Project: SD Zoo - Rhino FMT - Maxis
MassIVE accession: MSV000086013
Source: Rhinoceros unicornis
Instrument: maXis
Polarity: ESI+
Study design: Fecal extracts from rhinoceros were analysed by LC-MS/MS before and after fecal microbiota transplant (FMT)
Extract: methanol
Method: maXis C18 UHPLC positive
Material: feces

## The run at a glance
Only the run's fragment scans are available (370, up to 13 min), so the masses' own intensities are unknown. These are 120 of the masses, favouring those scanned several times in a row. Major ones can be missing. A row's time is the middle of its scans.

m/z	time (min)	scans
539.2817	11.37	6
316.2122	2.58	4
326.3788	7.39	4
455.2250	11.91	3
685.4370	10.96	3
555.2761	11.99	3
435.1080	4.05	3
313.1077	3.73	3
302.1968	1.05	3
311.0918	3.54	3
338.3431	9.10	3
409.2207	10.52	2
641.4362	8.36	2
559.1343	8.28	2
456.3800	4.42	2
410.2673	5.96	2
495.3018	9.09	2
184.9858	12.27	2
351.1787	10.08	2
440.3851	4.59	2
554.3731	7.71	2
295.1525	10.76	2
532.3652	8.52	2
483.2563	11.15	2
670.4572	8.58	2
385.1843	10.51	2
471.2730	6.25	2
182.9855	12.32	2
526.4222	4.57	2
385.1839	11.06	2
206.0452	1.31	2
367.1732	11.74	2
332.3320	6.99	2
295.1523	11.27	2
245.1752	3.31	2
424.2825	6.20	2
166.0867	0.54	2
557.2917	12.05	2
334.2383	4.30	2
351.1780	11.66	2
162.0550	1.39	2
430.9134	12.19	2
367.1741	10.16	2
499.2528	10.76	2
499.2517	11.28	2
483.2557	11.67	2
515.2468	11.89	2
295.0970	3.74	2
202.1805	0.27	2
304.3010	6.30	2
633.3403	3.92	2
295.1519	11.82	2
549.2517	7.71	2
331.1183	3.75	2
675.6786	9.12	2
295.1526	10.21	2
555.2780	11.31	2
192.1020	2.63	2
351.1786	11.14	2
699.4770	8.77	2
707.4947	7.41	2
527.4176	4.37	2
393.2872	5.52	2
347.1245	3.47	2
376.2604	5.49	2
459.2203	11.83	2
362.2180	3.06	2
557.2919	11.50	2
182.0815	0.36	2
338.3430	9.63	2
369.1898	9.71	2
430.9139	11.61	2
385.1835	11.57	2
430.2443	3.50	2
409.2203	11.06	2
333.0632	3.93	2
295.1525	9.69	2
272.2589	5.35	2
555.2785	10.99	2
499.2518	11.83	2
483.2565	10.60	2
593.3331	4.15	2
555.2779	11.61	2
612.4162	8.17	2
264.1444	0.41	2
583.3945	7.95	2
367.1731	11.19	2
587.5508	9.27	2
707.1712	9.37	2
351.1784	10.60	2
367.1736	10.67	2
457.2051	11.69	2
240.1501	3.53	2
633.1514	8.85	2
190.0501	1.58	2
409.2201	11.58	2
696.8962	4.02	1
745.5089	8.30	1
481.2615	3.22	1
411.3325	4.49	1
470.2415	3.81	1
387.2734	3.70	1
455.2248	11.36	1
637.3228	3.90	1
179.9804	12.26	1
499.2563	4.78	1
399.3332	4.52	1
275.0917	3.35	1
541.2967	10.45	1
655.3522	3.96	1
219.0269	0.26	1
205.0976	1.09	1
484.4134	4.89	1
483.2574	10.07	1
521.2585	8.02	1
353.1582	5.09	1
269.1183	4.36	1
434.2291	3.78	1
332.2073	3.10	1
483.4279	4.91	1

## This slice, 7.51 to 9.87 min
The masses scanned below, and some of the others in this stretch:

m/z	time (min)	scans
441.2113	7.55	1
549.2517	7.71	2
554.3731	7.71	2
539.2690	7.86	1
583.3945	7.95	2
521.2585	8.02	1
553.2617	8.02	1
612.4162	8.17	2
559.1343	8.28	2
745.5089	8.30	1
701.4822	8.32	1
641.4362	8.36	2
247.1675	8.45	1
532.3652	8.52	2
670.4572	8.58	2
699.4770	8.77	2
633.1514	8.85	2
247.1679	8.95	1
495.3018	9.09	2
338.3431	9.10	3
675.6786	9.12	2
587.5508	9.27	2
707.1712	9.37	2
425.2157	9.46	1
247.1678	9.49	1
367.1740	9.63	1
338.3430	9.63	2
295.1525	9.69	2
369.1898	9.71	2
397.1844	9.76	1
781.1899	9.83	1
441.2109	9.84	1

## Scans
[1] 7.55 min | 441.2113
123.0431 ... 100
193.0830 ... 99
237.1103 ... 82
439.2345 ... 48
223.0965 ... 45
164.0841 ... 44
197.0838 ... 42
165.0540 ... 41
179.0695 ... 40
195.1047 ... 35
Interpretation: Formula: undetermined. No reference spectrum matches.

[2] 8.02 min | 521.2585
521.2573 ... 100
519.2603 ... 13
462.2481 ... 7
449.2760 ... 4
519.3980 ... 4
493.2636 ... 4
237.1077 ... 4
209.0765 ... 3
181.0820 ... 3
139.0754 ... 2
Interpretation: Mass differences fit CO to 493.2636. Formula: undetermined. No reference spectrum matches.

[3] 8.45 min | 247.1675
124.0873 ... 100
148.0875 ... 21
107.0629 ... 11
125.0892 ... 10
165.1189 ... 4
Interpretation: Tentative composition C12H19N6+. (p = 0.74).
Annotated peaks:
- 124.0873 = C6H10N3+
- 148.0875 = C8H10N3+ (loss of C4H9N3)

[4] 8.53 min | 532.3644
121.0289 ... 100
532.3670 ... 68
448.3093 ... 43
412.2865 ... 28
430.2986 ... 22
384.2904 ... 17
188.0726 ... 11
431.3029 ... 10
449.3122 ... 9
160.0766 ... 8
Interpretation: Tentative composition C31H50NO6+. (p = 0.82).
Annotated peaks:
- 121.0289 = C7H5O2+
- 160.0766 = C10H10NO+
- 384.2904 = C25H38NO2+
- 412.2865 = C26H38NO3+
- 430.2986 = C26H40NO4+
- 448.3093 = C26H42NO5+ (loss of C5H8O)
- 532.3670 = C31H50NO6+ precursor

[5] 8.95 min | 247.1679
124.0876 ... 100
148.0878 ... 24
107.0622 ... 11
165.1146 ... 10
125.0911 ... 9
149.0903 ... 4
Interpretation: Tentative composition C12H19N6+. (p = 0.74).
Annotated peaks:
- 124.0876 = C6H10N3+
- 148.0878 = C8H10N3+ (loss of C4H9N3)
- 165.1146 = C8H13N4+ (loss of C4H6N2)

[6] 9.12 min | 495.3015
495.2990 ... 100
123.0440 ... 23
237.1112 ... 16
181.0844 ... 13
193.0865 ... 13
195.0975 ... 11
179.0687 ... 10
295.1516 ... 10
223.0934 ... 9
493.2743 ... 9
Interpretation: Tentative composition C29H45NaO3P+. This ion alone may not settle the call.

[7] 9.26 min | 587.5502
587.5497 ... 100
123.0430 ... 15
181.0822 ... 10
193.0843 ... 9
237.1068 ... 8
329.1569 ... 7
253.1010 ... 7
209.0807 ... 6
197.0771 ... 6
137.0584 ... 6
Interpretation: Tentative composition C36H72N2NaO2+. This ion alone may not settle the call.

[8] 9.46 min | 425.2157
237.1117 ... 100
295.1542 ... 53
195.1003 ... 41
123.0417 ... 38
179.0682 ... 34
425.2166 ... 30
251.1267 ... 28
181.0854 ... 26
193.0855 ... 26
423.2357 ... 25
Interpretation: Ion C20H34NaO8+, likely [M+Na]+ of C20H34O8; structure open. (p = 0.88).
Annotated peaks:
- 179.0682 = C8H12NaO3+
- 181.0854 = C10H13O3+
- 193.0855 = C11H13O3+
- 195.1003 = C9H16NaO3+
- 295.1542 = C16H23O5+
- 425.2166 = C20H34NaO8+ precursor

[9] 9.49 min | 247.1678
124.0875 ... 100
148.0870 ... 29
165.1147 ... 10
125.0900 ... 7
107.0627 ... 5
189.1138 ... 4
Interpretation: Tentative composition C12H19N6+. (p = 0.74).
Annotated peaks:
- 124.0875 = C6H10N3+
- 148.0870 = C8H10N3+ (loss of C4H9N3)
- 165.1147 = C8H13N4+ (loss of C4H6N2)

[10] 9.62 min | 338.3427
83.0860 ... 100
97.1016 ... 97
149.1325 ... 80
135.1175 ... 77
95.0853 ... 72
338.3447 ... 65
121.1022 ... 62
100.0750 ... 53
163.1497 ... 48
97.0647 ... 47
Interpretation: Ion C22H44NO+, likely [M+H]+ of C22H43NO; structure open. (p = 0.95).
Annotated peaks:
- 83.0860 = C6H11+
- 95.0853 = C7H11+
- 97.0647 = C6H9O+
- 97.1016 = C7H13+
- 100.0750 = C5H10NO+
- 121.1022 = C9H13+
- 135.1175 = C10H15+
- 149.1325 = C11H17+
- 338.3447 = C22H44NO+ precursor

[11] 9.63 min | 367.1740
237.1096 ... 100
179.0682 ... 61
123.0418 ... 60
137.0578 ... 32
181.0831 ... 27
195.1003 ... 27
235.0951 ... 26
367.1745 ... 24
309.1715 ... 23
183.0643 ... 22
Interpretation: Ion C17H28NaO7+, likely [M+Na]+ of C17H28O7; structure open. (p = 0.81).
Annotated peaks:
- 179.0682 = C8H12NaO3+
- 181.0831 = C8H14NaO3+
- 195.1003 = C9H16NaO3+
- 235.0951 = C11H16NaO4+
- 309.1715 = C17H25O5+
- 367.1745 = C17H28NaO7+ precursor

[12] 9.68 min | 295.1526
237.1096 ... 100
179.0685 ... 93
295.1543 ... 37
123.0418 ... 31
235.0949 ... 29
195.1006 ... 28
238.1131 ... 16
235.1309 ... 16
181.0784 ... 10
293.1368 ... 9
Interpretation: Tentative composition C14H24NaO5+. (p = 0.80).
Candidates for C14H24O5 [M+Na]+, with the chance of each:
- 1,2-bis[(4S)-2,2-dimethyl-1,3-dioxolan-4-yl]but-3-en-2-ol, C=CC(O)(CC1COC(C)(C)O1)C1COC(C)(C)O1, p=16%
- not listed, p=84%
Annotated peaks:
- 179.0685 = C8H12NaO3+
- 235.0949 = C11H16NaO4+ (loss of C3H8O)
- 235.1309 = C12H20NaO3+ (loss of C2H4O2)
- 295.1543 = C14H24NaO5+ precursor

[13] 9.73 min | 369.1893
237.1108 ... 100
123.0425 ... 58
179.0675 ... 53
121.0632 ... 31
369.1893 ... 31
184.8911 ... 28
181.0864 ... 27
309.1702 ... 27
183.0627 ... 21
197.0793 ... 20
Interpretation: Tentative composition C17H30NaO7+. This ion alone may not settle the call. (p = 0.72).
Annotated peaks:
- 121.0632 = C6H10NaO+
- 179.0675 = C8H12NaO3+
- 181.0864 = C10H13O3+
- 183.0627 = C7H12NaO4+
- 197.0793 = C8H14NaO4+
- 309.1702 = C17H25O5+
- 369.1893 = C17H30NaO7+ precursor

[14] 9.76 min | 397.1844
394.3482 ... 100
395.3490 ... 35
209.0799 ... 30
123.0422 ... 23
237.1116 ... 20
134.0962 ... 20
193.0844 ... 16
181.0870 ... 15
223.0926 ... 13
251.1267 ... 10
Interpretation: Mass differences fit C6H10O4 to 251.1267. Small ions: 134.0962 C9H12N+. Formula: undetermined. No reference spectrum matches.

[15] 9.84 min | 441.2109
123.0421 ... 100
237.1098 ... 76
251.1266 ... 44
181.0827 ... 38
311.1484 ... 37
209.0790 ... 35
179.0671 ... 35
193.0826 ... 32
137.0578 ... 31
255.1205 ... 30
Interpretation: Ion C20H34NaO9+, likely [M+Na]+ of C20H34O9; structure open. This scan alone may not settle the call. (p = 0.81).
Annotated peaks:
- 179.0671 = C8H12NaO3+
- 181.0827 = C8H14NaO3+
- 193.0826 = C9H14NaO3+
- 209.0790 = C9H14NaO4+
- 255.1205 = C11H20NaO5+

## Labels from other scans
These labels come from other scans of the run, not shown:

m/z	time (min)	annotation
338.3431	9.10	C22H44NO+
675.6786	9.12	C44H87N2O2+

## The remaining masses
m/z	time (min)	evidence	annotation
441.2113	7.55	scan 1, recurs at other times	unknown (perhaps background, or a peak's tail)
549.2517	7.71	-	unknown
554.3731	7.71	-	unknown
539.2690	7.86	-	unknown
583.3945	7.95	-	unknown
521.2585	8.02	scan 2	unknown
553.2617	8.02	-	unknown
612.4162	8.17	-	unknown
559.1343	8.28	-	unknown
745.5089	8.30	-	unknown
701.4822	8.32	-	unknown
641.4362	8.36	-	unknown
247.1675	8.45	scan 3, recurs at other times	tentatively C12H19N6+ (perhaps background, or a peak's tail)
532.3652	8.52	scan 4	tentatively C31H50NO6+
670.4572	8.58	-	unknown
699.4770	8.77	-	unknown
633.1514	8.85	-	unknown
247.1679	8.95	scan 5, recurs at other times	tentatively C12H19N6+ (perhaps background, or a peak's tail)
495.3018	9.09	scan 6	tentatively C29H45NaO3P+
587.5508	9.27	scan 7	tentatively C36H72N2NaO2+
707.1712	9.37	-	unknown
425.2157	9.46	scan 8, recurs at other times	probably C20H34O8 [M+Na]+ (perhaps background, or a peak's tail)
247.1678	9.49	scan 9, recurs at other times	tentatively C12H19N6+ (perhaps background, or a peak's tail)
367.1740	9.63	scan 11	probably C17H28O7 [M+Na]+
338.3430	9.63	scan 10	probably C22H43NO [M+H]+
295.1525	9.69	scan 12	tentatively C14H24NaO5+
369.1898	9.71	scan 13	tentatively C17H30NaO7+
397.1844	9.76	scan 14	unknown
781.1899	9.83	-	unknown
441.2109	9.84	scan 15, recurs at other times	probably C20H34O9 [M+Na]+ (perhaps background, or a peak's tail)